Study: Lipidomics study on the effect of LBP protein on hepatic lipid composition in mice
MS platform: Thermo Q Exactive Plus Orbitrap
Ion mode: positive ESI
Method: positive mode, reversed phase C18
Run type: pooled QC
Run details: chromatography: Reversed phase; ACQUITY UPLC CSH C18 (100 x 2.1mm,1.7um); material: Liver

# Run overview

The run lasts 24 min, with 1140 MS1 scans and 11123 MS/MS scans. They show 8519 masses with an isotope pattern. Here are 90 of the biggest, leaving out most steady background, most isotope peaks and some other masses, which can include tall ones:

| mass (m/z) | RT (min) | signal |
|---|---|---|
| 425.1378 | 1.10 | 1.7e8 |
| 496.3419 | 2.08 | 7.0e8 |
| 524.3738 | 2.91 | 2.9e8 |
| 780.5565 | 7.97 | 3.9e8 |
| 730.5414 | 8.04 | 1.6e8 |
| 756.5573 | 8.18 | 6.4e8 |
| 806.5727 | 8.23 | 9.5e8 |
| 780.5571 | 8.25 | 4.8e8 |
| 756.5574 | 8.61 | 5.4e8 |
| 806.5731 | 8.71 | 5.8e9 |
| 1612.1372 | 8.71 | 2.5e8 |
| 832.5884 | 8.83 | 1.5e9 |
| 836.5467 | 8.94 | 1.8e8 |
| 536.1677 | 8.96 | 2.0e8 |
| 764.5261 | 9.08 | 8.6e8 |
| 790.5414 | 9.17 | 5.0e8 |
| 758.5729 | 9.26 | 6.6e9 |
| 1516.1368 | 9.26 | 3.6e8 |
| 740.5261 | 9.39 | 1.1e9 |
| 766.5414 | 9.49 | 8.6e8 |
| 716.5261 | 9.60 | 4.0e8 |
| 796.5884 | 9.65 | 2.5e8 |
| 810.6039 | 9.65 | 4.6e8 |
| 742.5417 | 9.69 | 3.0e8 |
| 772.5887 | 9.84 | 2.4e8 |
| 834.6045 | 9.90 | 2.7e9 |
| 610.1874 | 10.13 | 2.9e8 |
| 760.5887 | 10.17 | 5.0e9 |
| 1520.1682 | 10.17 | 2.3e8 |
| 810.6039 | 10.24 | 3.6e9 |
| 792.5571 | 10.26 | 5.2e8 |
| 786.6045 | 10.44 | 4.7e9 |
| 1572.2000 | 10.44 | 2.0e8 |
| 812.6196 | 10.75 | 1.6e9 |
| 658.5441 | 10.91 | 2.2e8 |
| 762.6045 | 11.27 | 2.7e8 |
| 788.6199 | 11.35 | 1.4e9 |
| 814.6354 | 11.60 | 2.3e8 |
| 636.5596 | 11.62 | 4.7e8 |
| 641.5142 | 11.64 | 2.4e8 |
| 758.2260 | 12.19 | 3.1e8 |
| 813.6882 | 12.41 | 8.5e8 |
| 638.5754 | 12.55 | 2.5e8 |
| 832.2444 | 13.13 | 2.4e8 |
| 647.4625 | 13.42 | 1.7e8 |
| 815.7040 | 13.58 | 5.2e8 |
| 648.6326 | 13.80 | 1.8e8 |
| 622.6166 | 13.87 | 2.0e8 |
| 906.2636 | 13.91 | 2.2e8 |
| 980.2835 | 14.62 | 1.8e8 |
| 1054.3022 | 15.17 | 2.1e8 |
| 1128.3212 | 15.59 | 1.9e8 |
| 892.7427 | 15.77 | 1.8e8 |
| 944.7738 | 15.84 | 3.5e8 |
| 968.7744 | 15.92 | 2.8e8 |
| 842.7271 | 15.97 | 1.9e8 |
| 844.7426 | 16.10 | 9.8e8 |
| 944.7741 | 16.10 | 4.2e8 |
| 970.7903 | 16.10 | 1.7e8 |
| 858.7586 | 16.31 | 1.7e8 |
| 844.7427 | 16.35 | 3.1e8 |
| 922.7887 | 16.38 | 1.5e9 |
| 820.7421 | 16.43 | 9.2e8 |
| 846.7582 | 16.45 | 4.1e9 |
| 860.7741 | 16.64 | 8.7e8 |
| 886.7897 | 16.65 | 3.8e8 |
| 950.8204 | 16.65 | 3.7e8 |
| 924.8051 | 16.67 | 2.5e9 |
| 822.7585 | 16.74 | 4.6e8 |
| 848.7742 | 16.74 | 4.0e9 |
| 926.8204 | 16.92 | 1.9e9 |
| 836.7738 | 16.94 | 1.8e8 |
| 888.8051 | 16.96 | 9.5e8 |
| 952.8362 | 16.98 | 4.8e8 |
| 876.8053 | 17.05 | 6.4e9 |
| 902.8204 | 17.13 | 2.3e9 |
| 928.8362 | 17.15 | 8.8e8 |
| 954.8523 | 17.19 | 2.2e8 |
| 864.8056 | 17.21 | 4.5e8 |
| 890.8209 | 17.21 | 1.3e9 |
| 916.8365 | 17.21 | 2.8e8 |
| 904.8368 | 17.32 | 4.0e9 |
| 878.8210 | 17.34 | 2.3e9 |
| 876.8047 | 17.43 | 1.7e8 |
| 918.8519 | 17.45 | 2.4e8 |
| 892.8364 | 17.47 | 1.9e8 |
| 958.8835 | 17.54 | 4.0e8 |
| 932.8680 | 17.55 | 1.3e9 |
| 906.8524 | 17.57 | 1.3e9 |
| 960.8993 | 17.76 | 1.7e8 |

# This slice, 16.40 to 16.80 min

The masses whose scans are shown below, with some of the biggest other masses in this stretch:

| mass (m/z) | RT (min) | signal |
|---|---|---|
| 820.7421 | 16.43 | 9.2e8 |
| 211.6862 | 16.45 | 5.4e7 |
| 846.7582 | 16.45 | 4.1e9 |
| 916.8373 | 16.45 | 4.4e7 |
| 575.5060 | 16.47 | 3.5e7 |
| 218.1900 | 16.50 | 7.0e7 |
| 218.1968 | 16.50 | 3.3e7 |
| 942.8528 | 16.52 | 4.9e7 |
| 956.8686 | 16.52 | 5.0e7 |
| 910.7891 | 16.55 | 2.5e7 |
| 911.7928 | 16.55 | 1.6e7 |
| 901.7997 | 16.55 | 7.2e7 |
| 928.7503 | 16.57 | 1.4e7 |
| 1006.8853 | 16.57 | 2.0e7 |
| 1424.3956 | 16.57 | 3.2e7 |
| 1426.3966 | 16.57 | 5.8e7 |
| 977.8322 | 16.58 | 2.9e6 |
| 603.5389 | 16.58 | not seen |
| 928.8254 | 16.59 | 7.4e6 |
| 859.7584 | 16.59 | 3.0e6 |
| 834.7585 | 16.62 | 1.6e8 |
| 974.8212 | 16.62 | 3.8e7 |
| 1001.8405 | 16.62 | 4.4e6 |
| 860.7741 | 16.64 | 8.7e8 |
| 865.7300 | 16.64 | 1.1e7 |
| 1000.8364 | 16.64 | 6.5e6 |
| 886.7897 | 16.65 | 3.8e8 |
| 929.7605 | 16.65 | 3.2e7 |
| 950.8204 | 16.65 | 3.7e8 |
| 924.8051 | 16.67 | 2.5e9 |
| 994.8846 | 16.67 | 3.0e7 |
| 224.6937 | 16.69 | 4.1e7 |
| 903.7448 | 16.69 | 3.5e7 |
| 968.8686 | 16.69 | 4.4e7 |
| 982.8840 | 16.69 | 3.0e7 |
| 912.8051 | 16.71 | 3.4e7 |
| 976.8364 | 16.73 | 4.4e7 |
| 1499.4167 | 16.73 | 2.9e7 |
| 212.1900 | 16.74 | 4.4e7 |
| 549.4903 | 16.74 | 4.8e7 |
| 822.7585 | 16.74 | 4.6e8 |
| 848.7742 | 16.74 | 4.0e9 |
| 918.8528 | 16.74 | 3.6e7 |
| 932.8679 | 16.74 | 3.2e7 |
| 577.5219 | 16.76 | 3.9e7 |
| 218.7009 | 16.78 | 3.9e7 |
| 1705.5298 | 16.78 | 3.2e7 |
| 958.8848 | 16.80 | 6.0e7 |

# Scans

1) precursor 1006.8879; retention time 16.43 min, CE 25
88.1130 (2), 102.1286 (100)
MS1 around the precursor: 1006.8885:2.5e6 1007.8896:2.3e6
Best ion formula, uncertain: C65H116NO6+.

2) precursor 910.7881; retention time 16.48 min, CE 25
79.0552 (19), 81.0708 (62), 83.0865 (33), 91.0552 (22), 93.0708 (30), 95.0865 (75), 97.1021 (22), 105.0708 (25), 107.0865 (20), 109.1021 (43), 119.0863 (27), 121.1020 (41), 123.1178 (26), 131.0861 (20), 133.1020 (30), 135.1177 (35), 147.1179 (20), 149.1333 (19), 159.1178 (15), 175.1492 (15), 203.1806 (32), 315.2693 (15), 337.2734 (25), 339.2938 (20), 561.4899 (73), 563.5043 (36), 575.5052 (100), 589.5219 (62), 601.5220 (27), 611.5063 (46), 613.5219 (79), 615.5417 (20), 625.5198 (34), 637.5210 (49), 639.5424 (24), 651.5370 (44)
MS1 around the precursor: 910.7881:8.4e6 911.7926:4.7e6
triacylglycerol; TG 55:6; C58H100O6; [M+NH4]+.
Peak formulas, by exact mass: 79.0552 C6H7+ | 81.0708 C6H9+ | 83.0865 C6H11+ | 91.0552 C7H7+ | 93.0708 C7H9+ | 95.0865 C7H11+ | 97.1021 C7H13+ | 105.0708 C8H9+ | 107.0865 C8H11+ | 109.1021 C8H13+ | 119.0863 C9H11+ | 121.1020 C9H13+ | 123.1178 C9H15+ | 131.0861 C10H11+ | 133.1020 C10H13+ | 135.1177 C10H15+ | 147.1179 C11H15+ | 149.1333 C11H17+ | 159.1178 C12H15+ | 175.1492 C13H19+ | 203.1806 C15H23+ | 339.2938 C24H37N+• | 589.5219 C38H69O4+ | 601.5220 C39H69O4+ | 611.5063 C40H67O4+ | 613.5219 C40H69O4+ | 615.5417 C40H71O4+ | 639.5424 C42H71O4+

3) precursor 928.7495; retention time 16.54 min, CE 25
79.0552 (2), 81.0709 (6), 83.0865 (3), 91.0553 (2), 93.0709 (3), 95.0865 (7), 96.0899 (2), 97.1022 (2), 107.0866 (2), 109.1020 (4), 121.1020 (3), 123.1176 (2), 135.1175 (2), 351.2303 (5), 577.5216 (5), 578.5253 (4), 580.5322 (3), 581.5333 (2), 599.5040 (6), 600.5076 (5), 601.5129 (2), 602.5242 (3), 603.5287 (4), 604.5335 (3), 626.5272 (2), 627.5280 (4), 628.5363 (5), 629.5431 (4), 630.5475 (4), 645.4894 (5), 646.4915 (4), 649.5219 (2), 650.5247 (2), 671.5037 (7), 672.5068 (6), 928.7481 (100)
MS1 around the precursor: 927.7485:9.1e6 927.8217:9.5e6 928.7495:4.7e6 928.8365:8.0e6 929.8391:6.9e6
Composition C59H100NaO6+; not identified further. What was isolated is the M+1 isotope of that ion. The spectrum may be mixed.

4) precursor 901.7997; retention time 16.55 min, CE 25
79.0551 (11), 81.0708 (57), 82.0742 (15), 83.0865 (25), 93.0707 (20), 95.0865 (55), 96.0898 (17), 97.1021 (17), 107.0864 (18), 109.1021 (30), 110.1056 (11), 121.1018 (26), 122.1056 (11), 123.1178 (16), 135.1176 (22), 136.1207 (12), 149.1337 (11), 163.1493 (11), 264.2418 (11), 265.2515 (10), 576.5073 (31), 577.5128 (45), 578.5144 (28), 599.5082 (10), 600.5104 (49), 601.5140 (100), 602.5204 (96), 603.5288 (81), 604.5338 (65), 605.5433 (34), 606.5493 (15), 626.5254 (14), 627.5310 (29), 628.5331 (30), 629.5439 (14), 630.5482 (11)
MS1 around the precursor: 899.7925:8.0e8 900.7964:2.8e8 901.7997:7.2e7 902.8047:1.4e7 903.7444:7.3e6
Composition C56H105N2O6+; not identified further. This ion alone may not settle the call.
Peak formulas, by exact mass: 79.0551 C6H7+ | 81.0708 C6H9+ | 83.0865 C6H11+ | 93.0707 C7H9+ | 95.0865 C7H11+ | 97.1021 C7H13+ | 107.0864 C8H11+ | 109.1021 C8H13+ | 121.1018 C9H13+ | 123.1178 C9H15+ | 135.1176 C10H15+ | 149.1337 C11H17+ | 163.1493 C12H19+ | 577.5128 C36H67NO4+• | 599.5082 C39H67O4+ | 601.5140 C38H67NO4+• | 602.5204 C38H68NO4+ | 603.5288 C38H69NO4+• | 604.5338 C38H70NO4+ | 605.5433 C38H71NO4+• | 628.5331 C40H70NO4+ | 629.5439 C40H71NO4+•

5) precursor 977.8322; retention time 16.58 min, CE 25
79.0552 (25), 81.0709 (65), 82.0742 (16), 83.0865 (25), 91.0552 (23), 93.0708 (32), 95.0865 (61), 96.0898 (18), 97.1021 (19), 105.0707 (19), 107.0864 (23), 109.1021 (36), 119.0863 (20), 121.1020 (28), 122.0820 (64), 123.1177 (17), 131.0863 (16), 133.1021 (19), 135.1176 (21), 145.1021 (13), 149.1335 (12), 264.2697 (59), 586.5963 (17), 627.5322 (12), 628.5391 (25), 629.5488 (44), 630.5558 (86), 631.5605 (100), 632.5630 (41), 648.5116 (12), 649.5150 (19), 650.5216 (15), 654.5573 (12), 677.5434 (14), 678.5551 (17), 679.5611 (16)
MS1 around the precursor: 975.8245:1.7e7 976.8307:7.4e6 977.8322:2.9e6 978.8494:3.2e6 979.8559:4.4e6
Composition C62H109N2O6+; not identified further. This ion alone may not settle the call.
Peak formulas, by exact mass: 79.0552 C6H7+ | 81.0709 C6H9+ | 83.0865 C6H11+ | 91.0552 C7H7+ | 93.0708 C7H9+ | 95.0865 C7H11+ | 97.1021 C7H13+ | 105.0707 C8H9+ | 107.0864 C8H11+ | 109.1021 C8H13+ | 119.0863 C9H11+ | 121.1020 C9H13+ | 122.0820 C4H12NO3+ | 123.1177 C9H15+ | 131.0863 C10H11+ | 133.1021 C10H13+ | 135.1176 C10H15+ | 145.1021 C11H13+ | 149.1335 C11H17+ | 264.2697 C18H34N+ | 586.5963 C40H76NO+ | 628.5391 C43H68N2O+• | 630.5558 C43H70N2O+• | 631.5605 C43H71N2O+ | 648.5116 C38H68N2O6+• | 650.5216 C42H68NO4+ | 677.5434 C44H71NO4+• | 679.5611 C44H73NO4+•

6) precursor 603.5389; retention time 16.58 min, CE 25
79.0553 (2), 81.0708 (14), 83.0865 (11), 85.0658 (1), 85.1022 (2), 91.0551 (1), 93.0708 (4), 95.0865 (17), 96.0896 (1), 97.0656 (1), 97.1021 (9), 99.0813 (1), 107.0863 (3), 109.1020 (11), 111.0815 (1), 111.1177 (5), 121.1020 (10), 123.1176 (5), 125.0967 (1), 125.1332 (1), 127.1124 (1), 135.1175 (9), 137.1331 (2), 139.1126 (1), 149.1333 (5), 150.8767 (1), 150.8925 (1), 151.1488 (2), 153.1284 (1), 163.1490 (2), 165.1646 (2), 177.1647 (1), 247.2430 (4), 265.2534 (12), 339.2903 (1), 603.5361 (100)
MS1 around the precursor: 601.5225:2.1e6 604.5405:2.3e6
Fragments with one fitting formula: 165.1646 C12H21+, 163.1490 C12H19+, 153.1284 C10H17O+, 151.1488 C11H19+, 149.1333 C11H17+, 137.1331 C10H17+, 135.1175 C10H15+, 125.1332 C9H17+, 123.1176 C9H15+, 121.1020 C9H13+, 111.1177 C8H15+, 109.1020 C8H13+, 107.0863 C8H11+, 97.1021 C7H13+, 95.0865 C7H11+, 93.0708 C7H9+, 85.1022 C6H13+, 85.0658 C5H9O+, 83.0865 C6H11+, 81.0708 C6H9+, 79.0553 C6H7+. No confident formula. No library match.

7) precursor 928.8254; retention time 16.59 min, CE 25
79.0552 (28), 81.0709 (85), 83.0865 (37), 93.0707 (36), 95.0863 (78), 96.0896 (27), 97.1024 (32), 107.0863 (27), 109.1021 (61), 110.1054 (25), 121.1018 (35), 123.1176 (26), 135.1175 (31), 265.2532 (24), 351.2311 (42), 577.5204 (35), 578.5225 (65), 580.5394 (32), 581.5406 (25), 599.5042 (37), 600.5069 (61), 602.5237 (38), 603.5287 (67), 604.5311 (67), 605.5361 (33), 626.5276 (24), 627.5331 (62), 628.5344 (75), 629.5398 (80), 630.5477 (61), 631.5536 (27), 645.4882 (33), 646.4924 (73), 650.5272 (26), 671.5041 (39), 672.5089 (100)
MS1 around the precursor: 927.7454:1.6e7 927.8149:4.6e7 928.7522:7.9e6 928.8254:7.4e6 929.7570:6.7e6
Composition C59H108NO6+; not identified further. What was isolated is the M+2 isotope of that ion. The spectrum may be mixed.

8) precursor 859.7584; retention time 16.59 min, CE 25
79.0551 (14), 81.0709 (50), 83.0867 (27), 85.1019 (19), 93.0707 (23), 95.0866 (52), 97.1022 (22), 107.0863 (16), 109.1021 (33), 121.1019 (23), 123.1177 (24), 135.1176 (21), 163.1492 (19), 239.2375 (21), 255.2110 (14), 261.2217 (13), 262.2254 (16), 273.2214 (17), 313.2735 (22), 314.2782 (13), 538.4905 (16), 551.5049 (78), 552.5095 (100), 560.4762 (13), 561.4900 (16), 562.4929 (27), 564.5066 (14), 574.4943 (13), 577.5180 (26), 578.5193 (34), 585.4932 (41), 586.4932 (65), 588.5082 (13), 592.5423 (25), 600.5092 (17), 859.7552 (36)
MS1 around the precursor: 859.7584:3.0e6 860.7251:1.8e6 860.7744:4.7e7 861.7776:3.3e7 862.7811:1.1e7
Fragments with one fitting formula: 163.1492 C12H19+, 135.1176 C10H15+, 123.1177 C9H15+, 121.1019 C9H13+, 109.1021 C8H13+, 107.0863 C8H11+, 97.1022 C7H13+, 95.0866 C7H11+, 93.0707 C7H9+, 85.1019 C6H13+, 83.0867 C6H11+, 81.0709 C6H9+, 79.0551 C6H7+. No confident formula. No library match.

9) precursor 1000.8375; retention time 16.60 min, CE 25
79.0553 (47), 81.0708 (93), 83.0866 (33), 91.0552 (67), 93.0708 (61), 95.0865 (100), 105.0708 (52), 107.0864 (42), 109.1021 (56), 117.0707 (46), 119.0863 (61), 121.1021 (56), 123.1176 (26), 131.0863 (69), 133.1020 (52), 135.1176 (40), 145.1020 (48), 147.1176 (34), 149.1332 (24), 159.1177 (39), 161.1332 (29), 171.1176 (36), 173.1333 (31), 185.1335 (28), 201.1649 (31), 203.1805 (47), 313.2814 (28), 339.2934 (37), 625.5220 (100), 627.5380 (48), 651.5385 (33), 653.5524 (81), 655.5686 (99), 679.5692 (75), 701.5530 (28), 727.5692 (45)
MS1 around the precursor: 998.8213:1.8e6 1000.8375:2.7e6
Best ion formula, uncertain: C65H110NO6+.
Peak formulas, by exact mass: 79.0553 C6H7+ | 81.0708 C6H9+ | 83.0866 C6H11+ | 91.0552 C7H7+ | 93.0708 C7H9+ | 95.0865 C7H11+ | 105.0708 C8H9+ | 107.0864 C8H11+ | 109.1021 C8H13+ | 117.0707 C9H9+ | 119.0863 C9H11+ | 121.1021 C9H13+ | 123.1176 C9H15+ | 131.0863 C10H11+ | 133.1020 C10H13+ | 135.1176 C10H15+ | 145.1020 C11H13+ | 147.1176 C11H15+ | 149.1332 C11H17+ | 159.1177 C12H15+ | 161.1332 C12H17+ | 171.1176 C13H15+ | 173.1333 C13H17+ | 185.1335 C14H17+ | 201.1649 C15H21+ | 203.1805 C15H23+ | 339.2934 C21H39O3+ | 625.5220 C41H69O4+ | 627.5380 C41H71O4+ | 651.5385 C43H71O4+ | 679.5692 C45H75O4+ | 727.5692 C49H75O4+

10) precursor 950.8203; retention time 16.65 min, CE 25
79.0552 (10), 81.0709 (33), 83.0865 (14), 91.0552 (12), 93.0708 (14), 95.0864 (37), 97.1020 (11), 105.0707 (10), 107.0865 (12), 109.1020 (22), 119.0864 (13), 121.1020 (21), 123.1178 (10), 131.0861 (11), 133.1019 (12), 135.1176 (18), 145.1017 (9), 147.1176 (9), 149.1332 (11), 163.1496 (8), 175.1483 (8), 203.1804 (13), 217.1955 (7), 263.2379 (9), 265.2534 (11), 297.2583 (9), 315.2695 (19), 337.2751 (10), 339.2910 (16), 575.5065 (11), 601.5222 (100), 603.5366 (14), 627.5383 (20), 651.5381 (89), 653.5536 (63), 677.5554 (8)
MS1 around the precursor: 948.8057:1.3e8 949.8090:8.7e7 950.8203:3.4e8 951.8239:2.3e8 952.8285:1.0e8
triacylglycerol; TG 58:7; C61H104O6; [M+NH4]+. Sum composition; the individual chains are not resolved.
Peak formulas, by exact mass: 79.0552 C6H7+ | 81.0709 C6H9+ | 83.0865 C6H11+ | 91.0552 C7H7+ | 93.0708 C7H9+ | 95.0864 C7H11+ | 97.1020 C7H13+ | 105.0707 C8H9+ | 107.0865 C8H11+ | 109.1020 C8H13+ | 119.0864 C9H11+ | 121.1020 C9H13+ | 123.1178 C9H15+ | 131.0861 C10H11+ | 133.1019 C10H13+ | 135.1176 C10H15+ | 145.1017 C11H13+ | 147.1176 C11H15+ | 149.1332 C11H17+ | 163.1496 C12H19+ | 203.1804 C15H23+ | 339.2910 C21H39O3+ | 575.5065 C37H67O4+ | 601.5222 C39H69O4+ | 627.5383 C41H71O4+ | 651.5381 C43H71O4+ | 653.5536 C43H73O4+ | 677.5554 C45H73O4+

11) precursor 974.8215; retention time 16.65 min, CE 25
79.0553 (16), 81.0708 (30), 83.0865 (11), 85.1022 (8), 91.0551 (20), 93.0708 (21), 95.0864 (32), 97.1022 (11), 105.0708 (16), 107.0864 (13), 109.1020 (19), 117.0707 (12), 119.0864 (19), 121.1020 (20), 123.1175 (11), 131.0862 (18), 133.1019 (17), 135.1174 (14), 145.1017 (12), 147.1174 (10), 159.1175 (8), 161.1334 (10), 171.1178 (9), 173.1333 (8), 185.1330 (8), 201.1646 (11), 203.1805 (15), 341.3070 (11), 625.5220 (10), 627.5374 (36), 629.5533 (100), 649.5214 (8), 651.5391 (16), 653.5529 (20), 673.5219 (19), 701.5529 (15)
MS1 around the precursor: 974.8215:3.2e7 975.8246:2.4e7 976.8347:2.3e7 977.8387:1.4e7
Lipid: TG 60:9 (C63H104O6, [M+NH4]+).
Peak formulas, by exact mass: 79.0553 C6H7+ | 81.0708 C6H9+ | 83.0865 C6H11+ | 85.1022 C6H13+ | 91.0551 C7H7+ | 93.0708 C7H9+ | 95.0864 C7H11+ | 97.1022 C7H13+ | 105.0708 C8H9+ | 107.0864 C8H11+ | 109.1020 C8H13+ | 117.0707 C9H9+ | 119.0864 C9H11+ | 121.1020 C9H13+ | 123.1175 C9H15+ | 131.0862 C10H11+ | 133.1019 C10H13+ | 135.1174 C10H15+ | 145.1017 C11H13+ | 147.1174 C11H15+ | 159.1175 C12H15+ | 161.1334 C12H17+ | 171.1178 C13H15+ | 173.1333 C13H17+ | 201.1646 C15H21+ | 203.1805 C15H23+ | 341.3070 C21H41O3+ | 625.5220 C41H69O4+ | 627.5374 C41H71O4+ | 629.5533 C41H73O4+ | 651.5391 C43H71O4+

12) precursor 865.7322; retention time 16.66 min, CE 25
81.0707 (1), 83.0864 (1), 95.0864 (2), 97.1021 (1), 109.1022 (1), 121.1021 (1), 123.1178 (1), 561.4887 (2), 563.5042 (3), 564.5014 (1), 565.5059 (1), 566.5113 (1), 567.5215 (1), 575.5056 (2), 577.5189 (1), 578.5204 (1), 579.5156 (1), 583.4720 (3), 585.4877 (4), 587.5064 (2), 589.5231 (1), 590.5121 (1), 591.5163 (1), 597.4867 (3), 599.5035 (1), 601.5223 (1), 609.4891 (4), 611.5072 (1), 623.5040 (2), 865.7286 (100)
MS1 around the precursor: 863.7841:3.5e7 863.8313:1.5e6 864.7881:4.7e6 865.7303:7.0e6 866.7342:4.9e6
Composition C54H98NaO6+; not identified further. Likely class: Glycerolipids.
Peak formulas, by exact mass: 81.0707 C6H9+ | 83.0864 C6H11+ | 95.0864 C7H11+ | 97.1021 C7H13+ | 109.1022 C8H13+ | 121.1021 C9H13+ | 123.1178 C9H15+ | 561.4887 C34H66NaO4+ | 563.5042 C34H68NaO4+ | 566.5113 C39H66O2+• | 575.5056 C35H68NaO4+ | 579.5156 C38H68NaO2+ | 591.5163 C39H68NaO2+ | 609.4891 C38H66NaO4+ | 623.5040 C39H68NaO4+ | 865.7286 precursor

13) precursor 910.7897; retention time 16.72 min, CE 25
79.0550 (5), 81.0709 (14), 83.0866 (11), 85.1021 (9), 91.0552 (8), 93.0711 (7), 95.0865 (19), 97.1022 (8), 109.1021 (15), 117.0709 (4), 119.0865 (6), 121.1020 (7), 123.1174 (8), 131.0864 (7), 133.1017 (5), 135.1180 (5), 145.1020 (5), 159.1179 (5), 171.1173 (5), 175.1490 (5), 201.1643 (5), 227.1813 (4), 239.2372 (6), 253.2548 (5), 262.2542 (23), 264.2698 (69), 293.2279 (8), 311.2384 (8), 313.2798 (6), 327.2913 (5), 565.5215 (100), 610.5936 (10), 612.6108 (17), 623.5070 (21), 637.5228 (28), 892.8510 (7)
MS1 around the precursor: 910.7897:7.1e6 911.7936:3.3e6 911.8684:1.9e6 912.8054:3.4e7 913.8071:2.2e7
Best ion formula, uncertain: C58H104NO6+.
Peak formulas, by exact mass: 79.0550 C6H7+ | 81.0709 C6H9+ | 83.0866 C6H11+ | 85.1021 C6H13+ | 91.0552 C7H7+ | 93.0711 C7H9+ | 95.0865 C7H11+ | 97.1022 C7H13+ | 109.1021 C8H13+ | 117.0709 C9H9+ | 119.0865 C9H11+ | 121.1020 C9H13+ | 123.1174 C9H15+ | 131.0864 C10H11+ | 133.1017 C10H13+ | 135.1180 C10H15+ | 145.1020 C11H13+ | 159.1179 C12H15+ | 171.1173 C13H15+ | 175.1490 C13H19+ | 227.1813 C17H23+ | 253.2548 C17H33O+ | 262.2542 C18H32N+ | 264.2698 C18H34N+ | 293.2279 C22H29+ | 311.2384 C22H31O+ | 327.2913 C20H39O3+ | 565.5215 C36H69O4+ | 623.5070 C41H67O4+ | 637.5228 C42H69O4+

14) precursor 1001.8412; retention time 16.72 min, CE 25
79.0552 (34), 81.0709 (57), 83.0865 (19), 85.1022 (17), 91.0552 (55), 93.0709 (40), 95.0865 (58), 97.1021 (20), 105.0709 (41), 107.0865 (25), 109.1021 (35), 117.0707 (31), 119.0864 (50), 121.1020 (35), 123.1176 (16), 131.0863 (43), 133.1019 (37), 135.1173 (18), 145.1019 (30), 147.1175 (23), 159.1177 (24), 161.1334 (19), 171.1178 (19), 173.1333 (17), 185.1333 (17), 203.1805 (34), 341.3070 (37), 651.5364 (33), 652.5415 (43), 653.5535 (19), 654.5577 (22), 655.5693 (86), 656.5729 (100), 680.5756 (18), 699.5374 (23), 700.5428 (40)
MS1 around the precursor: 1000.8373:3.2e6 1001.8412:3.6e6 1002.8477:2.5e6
Composition C65H110NO6+; not identified further. Likely class: Glycerolipids. What was isolated is the M+1 isotope of that ion.

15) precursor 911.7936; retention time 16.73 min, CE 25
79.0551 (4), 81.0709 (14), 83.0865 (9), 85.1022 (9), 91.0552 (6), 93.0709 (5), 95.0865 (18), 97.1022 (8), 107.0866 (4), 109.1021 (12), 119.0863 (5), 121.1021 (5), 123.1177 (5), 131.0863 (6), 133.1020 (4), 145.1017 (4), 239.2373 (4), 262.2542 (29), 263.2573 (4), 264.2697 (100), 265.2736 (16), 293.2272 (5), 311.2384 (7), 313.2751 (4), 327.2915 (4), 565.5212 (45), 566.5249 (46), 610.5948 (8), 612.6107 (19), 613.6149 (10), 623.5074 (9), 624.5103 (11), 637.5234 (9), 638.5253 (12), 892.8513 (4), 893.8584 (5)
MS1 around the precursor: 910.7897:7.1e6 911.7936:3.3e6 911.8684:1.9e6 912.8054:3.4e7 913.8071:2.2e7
Composition C58H104NO6+; not identified further. Likely class: Glycerolipids. What was isolated is the M+1 isotope of that ion.

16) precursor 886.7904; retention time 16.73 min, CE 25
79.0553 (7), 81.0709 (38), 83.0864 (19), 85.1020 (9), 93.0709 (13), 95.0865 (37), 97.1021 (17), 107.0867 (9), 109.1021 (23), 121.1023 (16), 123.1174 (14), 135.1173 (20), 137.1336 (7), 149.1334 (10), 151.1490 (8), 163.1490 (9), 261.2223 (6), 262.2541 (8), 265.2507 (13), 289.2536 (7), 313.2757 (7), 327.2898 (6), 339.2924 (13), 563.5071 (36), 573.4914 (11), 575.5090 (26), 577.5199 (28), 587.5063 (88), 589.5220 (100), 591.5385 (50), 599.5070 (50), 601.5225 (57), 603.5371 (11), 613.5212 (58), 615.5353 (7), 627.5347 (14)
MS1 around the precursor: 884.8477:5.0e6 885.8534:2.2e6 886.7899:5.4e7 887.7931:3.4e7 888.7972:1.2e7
Lipid: TG 53:4 (C56H100O6, [M+NH4]+).
Peak formulas, by exact mass: 79.0553 C6H7+ | 81.0709 C6H9+ | 83.0864 C6H11+ | 85.1020 C6H13+ | 93.0709 C7H9+ | 95.0865 C7H11+ | 97.1021 C7H13+ | 107.0867 C8H11+ | 109.1021 C8H13+ | 121.1023 C9H13+ | 123.1174 C9H15+ | 135.1173 C10H15+ | 137.1336 C10H17+ | 149.1334 C11H17+ | 151.1490 C11H19+ | 163.1490 C12H19+ | 262.2541 C18H32N+ | 313.2757 C19H37O3+ | 339.2924 C21H39O3+ | 563.5071 C36H67O4+ | 573.4914 C37H65O4+ | 575.5090 C37H67O4+ | 587.5063 C38H67O4+ | 589.5220 C38H69O4+ | 591.5385 C38H71O4+ | 599.5070 C39H67O4+ | 601.5225 C39H69O4+

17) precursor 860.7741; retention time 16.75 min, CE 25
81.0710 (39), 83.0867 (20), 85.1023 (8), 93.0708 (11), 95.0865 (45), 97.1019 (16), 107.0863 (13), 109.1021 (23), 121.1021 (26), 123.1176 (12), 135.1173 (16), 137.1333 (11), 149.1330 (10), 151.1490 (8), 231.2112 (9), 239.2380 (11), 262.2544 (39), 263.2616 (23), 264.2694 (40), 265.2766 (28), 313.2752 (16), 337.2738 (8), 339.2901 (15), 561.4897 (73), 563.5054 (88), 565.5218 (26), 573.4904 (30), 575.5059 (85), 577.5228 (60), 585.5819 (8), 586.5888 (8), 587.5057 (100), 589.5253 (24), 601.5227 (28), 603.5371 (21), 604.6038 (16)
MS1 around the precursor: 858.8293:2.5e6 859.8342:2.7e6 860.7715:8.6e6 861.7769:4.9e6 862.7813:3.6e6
Composition C54H102NO6+; not identified further.

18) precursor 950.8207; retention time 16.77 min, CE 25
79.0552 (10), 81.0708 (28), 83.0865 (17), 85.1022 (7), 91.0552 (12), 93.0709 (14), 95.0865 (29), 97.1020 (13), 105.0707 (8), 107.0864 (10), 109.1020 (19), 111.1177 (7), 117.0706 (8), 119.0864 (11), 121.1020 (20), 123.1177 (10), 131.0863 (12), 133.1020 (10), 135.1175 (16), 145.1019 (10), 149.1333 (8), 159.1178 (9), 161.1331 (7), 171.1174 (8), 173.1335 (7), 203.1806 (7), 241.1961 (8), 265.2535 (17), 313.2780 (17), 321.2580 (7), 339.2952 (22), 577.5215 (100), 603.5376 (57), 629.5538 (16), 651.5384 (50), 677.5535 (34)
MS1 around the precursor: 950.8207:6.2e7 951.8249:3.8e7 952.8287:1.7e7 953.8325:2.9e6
Composition C61H108NO6+; not identified further. Likely class: Glycerolipids.
Peak formulas, by exact mass: 79.0552 C6H7+ | 81.0708 C6H9+ | 83.0865 C6H11+ | 85.1022 C6H13+ | 91.0552 C7H7+ | 93.0709 C7H9+ | 95.0865 C7H11+ | 97.1020 C7H13+ | 105.0707 C8H9+ | 107.0864 C8H11+ | 109.1020 C8H13+ | 111.1177 C8H15+ | 117.0706 C9H9+ | 119.0864 C9H11+ | 121.1020 C9H13+ | 123.1177 C9H15+ | 131.0863 C10H11+ | 133.1020 C10H13+ | 135.1175 C10H15+ | 145.1019 C11H13+ | 149.1333 C11H17+ | 159.1178 C12H15+ | 161.1331 C12H17+ | 171.1174 C13H15+ | 173.1335 C13H17+ | 203.1806 C15H23+ | 241.1961 C18H25+ | 313.2780 C22H35N+• | 339.2952 C24H37N+• | 577.5215 C37H69O4+ | 603.5376 C39H71O4+ | 629.5538 C41H73O4+ | 651.5384 C43H71O4+ | 677.5535 C45H73O4+

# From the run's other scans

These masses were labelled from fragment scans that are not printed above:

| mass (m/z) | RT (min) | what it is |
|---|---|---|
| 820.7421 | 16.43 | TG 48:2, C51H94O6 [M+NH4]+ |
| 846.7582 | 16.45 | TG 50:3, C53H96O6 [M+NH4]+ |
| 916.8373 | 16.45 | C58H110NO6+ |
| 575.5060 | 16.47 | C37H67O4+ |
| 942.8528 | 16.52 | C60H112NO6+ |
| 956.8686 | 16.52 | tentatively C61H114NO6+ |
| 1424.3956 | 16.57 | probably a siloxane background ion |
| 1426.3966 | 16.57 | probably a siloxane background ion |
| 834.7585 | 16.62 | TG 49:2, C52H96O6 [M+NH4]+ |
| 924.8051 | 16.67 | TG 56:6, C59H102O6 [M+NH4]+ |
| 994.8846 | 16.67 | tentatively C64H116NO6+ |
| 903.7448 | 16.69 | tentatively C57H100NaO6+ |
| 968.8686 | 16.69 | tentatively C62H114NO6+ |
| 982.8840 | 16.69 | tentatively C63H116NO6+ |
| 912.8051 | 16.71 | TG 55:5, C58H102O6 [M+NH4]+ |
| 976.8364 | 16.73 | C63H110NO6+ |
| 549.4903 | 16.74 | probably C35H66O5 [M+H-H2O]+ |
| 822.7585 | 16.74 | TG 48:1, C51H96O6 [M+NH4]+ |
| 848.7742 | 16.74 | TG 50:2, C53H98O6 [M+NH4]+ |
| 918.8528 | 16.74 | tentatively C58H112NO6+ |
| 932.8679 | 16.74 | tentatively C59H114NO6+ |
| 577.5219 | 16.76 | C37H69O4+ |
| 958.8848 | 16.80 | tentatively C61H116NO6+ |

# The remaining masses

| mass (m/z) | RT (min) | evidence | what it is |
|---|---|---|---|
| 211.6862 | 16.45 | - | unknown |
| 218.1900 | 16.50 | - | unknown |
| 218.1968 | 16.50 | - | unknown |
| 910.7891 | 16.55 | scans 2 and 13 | TG 55:6, C58H100O6 [M+NH4]+ |
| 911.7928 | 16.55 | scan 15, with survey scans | probably an isotope peak of 910.7891 |
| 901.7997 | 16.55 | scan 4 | probably C56H105N2O6+ |
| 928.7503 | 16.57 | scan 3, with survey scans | probably an isotope peak of 927.7460 |
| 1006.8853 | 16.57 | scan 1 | tentatively C65H116NO6+ |
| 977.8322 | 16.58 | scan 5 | probably C62H109N2O6+ |
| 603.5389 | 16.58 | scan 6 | unknown |
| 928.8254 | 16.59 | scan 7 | perhaps an isotope peak of C59H108NO6+ |
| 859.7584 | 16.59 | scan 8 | unknown |
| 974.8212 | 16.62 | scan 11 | TG 60:9, C63H104O6 [M+NH4]+ |
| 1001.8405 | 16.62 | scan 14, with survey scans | probably an isotope peak of 1000.8364 |
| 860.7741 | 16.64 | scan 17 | probably C54H102NO6+ |
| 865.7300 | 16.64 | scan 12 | C54H98NaO6+ |
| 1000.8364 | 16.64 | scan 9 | tentatively C65H110NO6+ |
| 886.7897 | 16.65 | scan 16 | TG 53:4, C56H100O6 [M+NH4]+ |
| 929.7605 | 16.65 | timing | probably [M+Na]+ of the molecule that gives 924.8051 (TG 56:6) |
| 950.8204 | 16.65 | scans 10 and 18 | TG 58:7, C61H104O6 [M+NH4]+ |
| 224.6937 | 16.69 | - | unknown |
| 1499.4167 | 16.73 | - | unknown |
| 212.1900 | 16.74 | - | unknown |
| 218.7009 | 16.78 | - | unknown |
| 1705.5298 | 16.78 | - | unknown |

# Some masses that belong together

- At 16.67 min, 2 masses probably come from one molecule, TG 56:6 (C59H102O6): 924.8051 [M+NH4]+ and 929.7605 [M+Na]+.